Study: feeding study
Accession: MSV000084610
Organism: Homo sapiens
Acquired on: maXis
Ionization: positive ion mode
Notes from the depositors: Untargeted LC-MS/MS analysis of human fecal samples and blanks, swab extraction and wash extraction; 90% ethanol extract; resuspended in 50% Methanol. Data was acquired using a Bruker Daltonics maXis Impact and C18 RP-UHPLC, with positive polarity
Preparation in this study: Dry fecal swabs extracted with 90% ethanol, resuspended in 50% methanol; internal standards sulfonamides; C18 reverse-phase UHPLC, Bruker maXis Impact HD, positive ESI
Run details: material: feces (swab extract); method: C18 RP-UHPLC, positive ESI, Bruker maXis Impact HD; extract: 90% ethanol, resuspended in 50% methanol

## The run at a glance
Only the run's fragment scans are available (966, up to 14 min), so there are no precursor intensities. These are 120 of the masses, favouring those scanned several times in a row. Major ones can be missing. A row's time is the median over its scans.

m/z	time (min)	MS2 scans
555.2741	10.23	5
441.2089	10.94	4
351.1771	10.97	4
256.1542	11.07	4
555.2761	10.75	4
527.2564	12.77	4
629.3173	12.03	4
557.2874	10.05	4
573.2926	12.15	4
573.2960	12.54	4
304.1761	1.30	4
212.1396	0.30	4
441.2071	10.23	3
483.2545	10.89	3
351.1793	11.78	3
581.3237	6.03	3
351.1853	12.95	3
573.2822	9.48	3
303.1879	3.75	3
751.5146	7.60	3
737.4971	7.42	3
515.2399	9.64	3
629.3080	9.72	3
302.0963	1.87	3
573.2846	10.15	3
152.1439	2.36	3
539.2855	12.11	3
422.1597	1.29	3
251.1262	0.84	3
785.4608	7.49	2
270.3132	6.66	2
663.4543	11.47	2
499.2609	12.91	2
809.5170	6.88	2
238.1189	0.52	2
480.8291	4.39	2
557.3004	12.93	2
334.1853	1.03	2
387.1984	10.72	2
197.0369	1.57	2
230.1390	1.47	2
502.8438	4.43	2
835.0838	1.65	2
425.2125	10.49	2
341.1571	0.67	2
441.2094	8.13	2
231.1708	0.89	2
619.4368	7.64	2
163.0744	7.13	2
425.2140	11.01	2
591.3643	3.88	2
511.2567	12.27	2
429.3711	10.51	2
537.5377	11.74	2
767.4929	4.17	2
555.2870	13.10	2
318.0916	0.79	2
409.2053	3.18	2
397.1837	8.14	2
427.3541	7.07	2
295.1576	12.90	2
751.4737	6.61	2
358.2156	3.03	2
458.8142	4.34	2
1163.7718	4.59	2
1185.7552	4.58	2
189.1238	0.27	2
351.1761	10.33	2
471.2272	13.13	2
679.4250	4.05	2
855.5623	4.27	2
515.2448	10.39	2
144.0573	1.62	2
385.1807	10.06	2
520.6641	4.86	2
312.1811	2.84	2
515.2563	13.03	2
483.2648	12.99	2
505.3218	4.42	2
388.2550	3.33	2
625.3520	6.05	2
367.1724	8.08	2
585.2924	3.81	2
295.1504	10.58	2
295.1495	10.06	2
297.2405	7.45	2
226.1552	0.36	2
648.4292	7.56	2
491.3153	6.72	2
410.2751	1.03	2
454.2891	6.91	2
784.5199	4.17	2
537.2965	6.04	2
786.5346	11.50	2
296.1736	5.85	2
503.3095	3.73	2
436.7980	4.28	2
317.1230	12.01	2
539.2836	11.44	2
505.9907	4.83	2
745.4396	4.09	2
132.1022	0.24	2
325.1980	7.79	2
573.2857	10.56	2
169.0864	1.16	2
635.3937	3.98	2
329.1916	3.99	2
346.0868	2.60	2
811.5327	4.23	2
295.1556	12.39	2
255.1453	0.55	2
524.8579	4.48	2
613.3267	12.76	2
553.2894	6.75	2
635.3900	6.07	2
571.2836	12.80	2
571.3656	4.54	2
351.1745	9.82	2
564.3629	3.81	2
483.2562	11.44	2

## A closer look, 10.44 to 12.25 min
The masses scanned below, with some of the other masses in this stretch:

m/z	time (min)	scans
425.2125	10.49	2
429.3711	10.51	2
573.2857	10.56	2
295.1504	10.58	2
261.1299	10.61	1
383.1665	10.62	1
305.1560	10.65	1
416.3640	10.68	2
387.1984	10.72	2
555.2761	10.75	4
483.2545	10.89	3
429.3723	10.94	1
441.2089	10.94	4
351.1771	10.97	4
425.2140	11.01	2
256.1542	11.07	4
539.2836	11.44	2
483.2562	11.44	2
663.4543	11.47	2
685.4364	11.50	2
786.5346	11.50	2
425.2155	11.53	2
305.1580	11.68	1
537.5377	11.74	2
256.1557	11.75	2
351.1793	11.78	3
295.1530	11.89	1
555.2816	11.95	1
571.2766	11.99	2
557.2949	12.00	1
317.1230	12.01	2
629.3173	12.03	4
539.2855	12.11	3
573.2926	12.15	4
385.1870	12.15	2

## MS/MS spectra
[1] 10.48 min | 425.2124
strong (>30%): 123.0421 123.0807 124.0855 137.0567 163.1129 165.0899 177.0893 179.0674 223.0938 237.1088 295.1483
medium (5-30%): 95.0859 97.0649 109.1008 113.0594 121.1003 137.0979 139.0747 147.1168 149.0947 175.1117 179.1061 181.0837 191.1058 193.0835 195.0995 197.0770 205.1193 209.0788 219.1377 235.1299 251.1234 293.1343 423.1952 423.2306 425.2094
Likely formula C20H34O8 ([M+Na]+, ion C20H34NaO8+). This scan alone may not settle the call.
Annotated peaks:
  m/z 95.0859 C7H11+
  m/z 97.0649 C6H9O+
  m/z 123.0421 C5H8NaO2+
  m/z 123.0807 C8H11O+
  m/z 137.0567 C6H10NaO2+
  m/z 137.0979 C9H13O+
  m/z 149.0947 C8H14NaO+
  m/z 163.1129 C11H15O+
  m/z 177.0893 C9H14NaO2+
  m/z 179.0674 C8H12NaO3+
  m/z 181.0837 C8H14NaO3+
  m/z 193.0835 C9H14NaO3+
  m/z 195.0995 C9H16NaO3+
  m/z 197.0770 C8H14NaO4+
  m/z 205.1193 C11H18NaO2+
  m/z 209.0788 C9H14NaO4+
  m/z 223.0938 C10H16NaO4+
  m/z 235.1299 C12H20NaO3+
  m/z 237.1088 C11H18NaO4+
  m/z 251.1234 C12H20NaO4+
  m/z 293.1343 C14H22NaO5+

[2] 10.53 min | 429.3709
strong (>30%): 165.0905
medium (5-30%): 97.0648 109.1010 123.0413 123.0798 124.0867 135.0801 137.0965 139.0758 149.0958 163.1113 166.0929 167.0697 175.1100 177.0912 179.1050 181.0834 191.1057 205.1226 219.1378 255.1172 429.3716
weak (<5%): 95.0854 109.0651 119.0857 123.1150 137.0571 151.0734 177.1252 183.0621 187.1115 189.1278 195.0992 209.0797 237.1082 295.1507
Composition C29H49O2+; not identified further. Class: Prenol lipids.
Annotated peaks:
  m/z 95.0854 C7H11+
  m/z 97.0648 C6H9O+
  m/z 109.1010 C8H13+
  m/z 123.0798 C8H11O+
  m/z 135.0801 C9H11O+
  m/z 137.0965 C9H13O+
  m/z 139.0758 C8H11O2+
  m/z 149.0958 C10H13O+
  m/z 163.1113 C11H15O+
  m/z 165.0905 C10H13O2+
  m/z 177.0912 C11H13O2+
  m/z 187.1115 C13H15O+
  m/z 189.1278 C13H17O+
  m/z 191.1057 C12H15O2+
  m/z 205.1226 C13H17O2+
  m/z 219.1378 C14H19O2+
  m/z 429.3716 C29H49O2+ precursor
Candidates for C29H48O2 [M+H]+, with the chance of each:
  Cc1c(C)c2c(c(C)c1O)CCC(C)(C=CCC(C)CCCC(C)CCCC(C)C)O2 26%
  something else 74%

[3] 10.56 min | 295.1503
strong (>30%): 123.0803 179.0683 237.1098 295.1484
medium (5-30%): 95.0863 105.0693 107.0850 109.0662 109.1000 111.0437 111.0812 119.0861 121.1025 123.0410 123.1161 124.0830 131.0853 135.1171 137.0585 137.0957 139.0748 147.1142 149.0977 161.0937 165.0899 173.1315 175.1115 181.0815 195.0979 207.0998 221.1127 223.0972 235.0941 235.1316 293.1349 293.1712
Best ion formula, uncertain: C14H24NaO5+. This scan alone may not settle the call.
Annotated peaks:
  m/z 95.0863 C7H11+
  m/z 109.0662 C7H9O+
  m/z 111.0812 C7H11O+
  m/z 119.0861 C9H11+
  m/z 121.1025 C9H13+
  m/z 123.0410 C5H8NaO2+
  m/z 135.1171 C10H15+
  m/z 149.0977 C10H13O+
  m/z 161.0937 C9H14NaO+
  m/z 179.0683 C8H12NaO3+
  m/z 195.0979 C9H16NaO3+
  m/z 207.0998 C10H16NaO3+
  m/z 235.0941 C11H16NaO4+
  m/z 235.1316 C12H20NaO3+
  m/z 237.1098 C11H18NaO4+

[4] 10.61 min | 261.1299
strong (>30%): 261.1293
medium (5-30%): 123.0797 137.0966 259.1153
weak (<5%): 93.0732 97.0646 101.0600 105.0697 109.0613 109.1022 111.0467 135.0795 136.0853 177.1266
Best ion formula, uncertain: C19H17O+. This scan alone may not settle the call.

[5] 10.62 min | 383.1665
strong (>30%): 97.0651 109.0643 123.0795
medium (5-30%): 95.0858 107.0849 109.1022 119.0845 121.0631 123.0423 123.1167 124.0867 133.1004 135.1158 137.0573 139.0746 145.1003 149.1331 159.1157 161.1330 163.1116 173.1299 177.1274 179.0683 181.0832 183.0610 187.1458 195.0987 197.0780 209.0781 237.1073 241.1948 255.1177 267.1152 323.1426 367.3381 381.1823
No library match. Formula candidates: C14H27N2O10+, score 0.17. Mass differences fit C6H10O4 to 237.1073. By mass alone: 109.1022 C8H13+.

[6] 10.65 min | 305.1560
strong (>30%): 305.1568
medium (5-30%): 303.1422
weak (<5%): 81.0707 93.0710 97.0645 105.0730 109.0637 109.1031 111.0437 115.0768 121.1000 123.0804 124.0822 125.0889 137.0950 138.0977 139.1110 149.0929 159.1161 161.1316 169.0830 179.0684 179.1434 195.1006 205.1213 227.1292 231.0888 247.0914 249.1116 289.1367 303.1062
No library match. Formula: undetermined. By mass alone: 109.1031 C8H13+, 93.0710 C7H9+, 81.0707 C6H9+.

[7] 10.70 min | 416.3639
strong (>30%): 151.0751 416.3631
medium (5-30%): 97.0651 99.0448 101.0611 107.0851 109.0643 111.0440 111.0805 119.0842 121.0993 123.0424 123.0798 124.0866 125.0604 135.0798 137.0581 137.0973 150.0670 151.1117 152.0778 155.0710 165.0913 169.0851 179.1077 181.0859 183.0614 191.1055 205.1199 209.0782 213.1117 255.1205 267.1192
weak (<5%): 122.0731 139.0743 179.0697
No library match. Formula candidates: C26H46N3O+, score 0.16.

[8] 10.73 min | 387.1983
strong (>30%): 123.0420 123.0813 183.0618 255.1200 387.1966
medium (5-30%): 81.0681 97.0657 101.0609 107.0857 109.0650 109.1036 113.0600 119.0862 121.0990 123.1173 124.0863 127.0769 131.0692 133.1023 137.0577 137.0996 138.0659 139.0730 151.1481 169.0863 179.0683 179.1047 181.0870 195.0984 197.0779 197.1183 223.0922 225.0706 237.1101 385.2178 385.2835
Best ion formula, uncertain: C17H32NaO8+. Another ion of the same compound would help confirm this.
Annotated peaks:
  m/z 97.0657 C6H9O+
  m/z 101.0609 C5H9O2+
  m/z 107.0857 C8H11+
  m/z 109.0650 C7H9O+
  m/z 113.0600 C6H9O2+
  m/z 119.0862 C9H11+
  m/z 123.0420 C5H8NaO2+
  m/z 123.0813 C8H11O+
  m/z 123.1173 C9H15+
  m/z 127.0769 C7H11O2+
  m/z 131.0692 C6H11O3+
  m/z 133.1023 C10H13+
  m/z 137.0577 C6H10NaO2+
  m/z 139.0730 C6H12NaO2+
  m/z 169.0863 C9H13O3+
  m/z 179.0683 C8H12NaO3+
  m/z 179.1047 C9H16NaO2+
  m/z 181.0870 C10H13O3+
  m/z 183.0618 C7H12NaO4+
  m/z 195.0984 C9H16NaO3+
  m/z 197.0779 C8H14NaO4+
  m/z 197.1183 C11H17O3+
  m/z 237.1101 C11H18NaO4+
  m/z 255.1200 C11H20NaO5+
  m/z 387.1966 C17H32NaO8+ precursor

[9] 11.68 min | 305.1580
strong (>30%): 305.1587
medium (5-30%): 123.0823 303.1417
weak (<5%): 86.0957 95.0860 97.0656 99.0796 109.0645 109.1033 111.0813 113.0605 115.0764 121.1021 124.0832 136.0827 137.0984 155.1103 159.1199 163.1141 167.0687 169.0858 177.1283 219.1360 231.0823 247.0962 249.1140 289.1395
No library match. Formula: undetermined. By mass alone: 137.0984 C9H13O+, 109.1033 C8H13+, 86.0957 C5H12N+.

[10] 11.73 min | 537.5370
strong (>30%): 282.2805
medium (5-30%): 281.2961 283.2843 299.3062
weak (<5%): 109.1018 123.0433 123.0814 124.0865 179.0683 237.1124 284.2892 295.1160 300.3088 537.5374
[M+H]+ of C34H68N2O2; a weak lead is N-[2-(hexadecanoylamino)ethyl]hexadecanamide, CCCCCCCCCCCCCCCC(=O)NCCNC(=O)CCCCCCCCCCCCCCC or something close to it.
Annotated peaks:
  m/z 281.2961 C18H37N2+
  m/z 282.2805 C18H36NO+
  m/z 299.3062 C18H39N2O+
  m/z 537.5374 C34H69N2O2+ precursor

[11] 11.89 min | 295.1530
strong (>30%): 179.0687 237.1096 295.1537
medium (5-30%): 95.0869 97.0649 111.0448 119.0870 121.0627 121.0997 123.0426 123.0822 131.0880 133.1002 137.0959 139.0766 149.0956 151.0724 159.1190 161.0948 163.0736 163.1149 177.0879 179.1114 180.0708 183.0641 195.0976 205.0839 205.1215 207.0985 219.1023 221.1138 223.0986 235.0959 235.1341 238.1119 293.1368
Best ion formula, uncertain: C14H24NaO5+. This scan alone may not settle the call.
Annotated peaks:
  m/z 95.0869 C7H11+
  m/z 97.0649 C6H9O+
  m/z 111.0448 C6H7O2+
  m/z 119.0870 C9H11+
  m/z 121.0627 C6H10NaO+
  m/z 123.0426 C5H8NaO2+
  m/z 123.0822 C8H11O+
  m/z 139.0766 C8H11O2+
  m/z 151.0724 C7H12NaO2+
  m/z 159.1190 C12H15+
  m/z 163.0736 C8H12NaO2+
  m/z 177.0879 C9H14NaO2+
  m/z 179.0687 C8H12NaO3+
  m/z 195.0976 C9H16NaO3+
  m/z 205.0839 C10H14NaO3+
  m/z 207.0985 C10H16NaO3+
  m/z 221.1138 C11H18NaO3+
  m/z 235.0959 C11H16NaO4+
  m/z 237.1096 C11H18NaO4+
  m/z 295.1537 C14H24NaO5+ precursor
Candidates for C14H24O5 [M+Na]+, with the chance of each:
  1,2-bis[(4S)-2,2-dimethyl-1,3-dioxolan-4-yl]but-3-en-2-ol, C=CC(O)(CC1COC(C)(C)O1)C1COC(C)(C)O1 10%
  something else 90%

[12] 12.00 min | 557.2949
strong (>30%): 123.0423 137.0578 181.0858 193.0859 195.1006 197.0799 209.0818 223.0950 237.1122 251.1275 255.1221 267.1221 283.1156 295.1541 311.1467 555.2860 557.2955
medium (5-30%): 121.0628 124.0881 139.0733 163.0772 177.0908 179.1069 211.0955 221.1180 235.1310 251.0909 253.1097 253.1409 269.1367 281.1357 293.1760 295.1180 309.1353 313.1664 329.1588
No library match. Formula candidates: C26H46NaO11+, score 0.11.

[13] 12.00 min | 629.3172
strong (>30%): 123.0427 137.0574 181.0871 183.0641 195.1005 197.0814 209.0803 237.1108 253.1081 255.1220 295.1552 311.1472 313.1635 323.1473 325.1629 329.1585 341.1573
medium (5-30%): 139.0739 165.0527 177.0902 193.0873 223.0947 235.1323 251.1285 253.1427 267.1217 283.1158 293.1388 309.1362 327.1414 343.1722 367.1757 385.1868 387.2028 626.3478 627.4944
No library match. Formula candidates: C29H50NaO13+, score 0.10.

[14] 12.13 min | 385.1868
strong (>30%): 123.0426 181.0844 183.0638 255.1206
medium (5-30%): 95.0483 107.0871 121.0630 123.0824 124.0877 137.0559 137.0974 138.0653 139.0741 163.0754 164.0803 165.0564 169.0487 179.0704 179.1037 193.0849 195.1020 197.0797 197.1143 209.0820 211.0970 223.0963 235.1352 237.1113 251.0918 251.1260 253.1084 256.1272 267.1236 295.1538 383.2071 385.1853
Best ion formula, uncertain: C17H30NaO8+.
Annotated peaks:
  m/z 107.0871 C8H11+
  m/z 121.0630 C6H10NaO+
  m/z 123.0824 C8H11O+
  m/z 137.0559 C6H10NaO2+
  m/z 137.0974 C9H13O+
  m/z 165.0564 C9H9O3+
  m/z 179.1037 C9H16NaO2+
  m/z 181.0844 C8H14NaO3+
  m/z 197.1143 C9H18NaO3+
  m/z 209.0820 C11H13O4+
  m/z 223.0963 C10H16NaO4+
  m/z 235.1352 C14H19O3+
  m/z 237.1113 C11H18NaO4+
  m/z 251.0918 C11H16NaO5+
  m/z 253.1084 C11H18NaO5+
  m/z 255.1206 C11H20NaO5+
  m/z 385.1853 C17H30NaO8+ precursor

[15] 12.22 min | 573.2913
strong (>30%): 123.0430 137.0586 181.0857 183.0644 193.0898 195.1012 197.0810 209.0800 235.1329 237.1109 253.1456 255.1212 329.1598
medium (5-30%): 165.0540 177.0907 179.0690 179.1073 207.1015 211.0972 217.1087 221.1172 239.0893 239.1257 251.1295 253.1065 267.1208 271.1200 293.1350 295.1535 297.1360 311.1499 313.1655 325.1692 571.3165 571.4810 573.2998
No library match. Formula candidates: C28H45O12+, score 0.29; C32H45O7S+, score 0.12.

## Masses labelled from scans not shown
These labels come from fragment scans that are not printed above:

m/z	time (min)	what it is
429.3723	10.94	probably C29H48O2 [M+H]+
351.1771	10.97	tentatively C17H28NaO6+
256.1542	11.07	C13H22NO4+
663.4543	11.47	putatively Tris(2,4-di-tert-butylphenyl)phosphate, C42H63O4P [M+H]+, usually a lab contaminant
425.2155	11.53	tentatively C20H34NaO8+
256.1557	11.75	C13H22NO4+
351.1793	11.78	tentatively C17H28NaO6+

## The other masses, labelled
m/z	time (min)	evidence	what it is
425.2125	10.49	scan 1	probably C20H34O8 [M+Na]+
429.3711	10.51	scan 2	C29H49O2+
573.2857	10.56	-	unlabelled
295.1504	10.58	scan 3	tentatively C14H24NaO5+
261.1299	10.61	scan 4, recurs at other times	tentatively C19H17O+ (perhaps background, or a peak's tail)
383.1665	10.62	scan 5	unlabelled
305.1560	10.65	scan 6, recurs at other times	unlabelled (perhaps background, or a peak's tail)
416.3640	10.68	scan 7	unlabelled
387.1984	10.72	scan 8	tentatively C17H32NaO8+
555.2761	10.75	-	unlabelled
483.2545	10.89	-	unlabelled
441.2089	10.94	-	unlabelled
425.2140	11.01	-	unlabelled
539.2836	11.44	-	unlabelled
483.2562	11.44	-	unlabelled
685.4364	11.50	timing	probably [M+Na]+ of the molecule that gives 663.4543 (putatively Tris(2,4-di-tert-butylphenyl)phosphate), usually a lab contaminant
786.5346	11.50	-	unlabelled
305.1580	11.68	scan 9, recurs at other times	unlabelled (perhaps background, or a peak's tail)
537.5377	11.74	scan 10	tentatively N-[2-(hexadecanoylamino)ethyl]hexadecanamide or an isomer, C34H68N2O2 [M+H]+, usually a lab contaminant
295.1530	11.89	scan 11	tentatively C14H24NaO5+
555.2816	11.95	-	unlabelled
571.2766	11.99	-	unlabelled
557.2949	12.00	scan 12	unlabelled
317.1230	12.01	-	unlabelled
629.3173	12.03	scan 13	unlabelled
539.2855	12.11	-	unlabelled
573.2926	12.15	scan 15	unlabelled
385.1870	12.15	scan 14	tentatively C17H30NaO8+

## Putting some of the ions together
- At 11.47 min, 2 masses probably come from one molecule, putatively Tris(2,4-di-tert-butylphenyl)phosphate (C42H63O4P), usually a lab contaminant: 663.4543 [M+H]+ and 685.4364 [M+Na]+.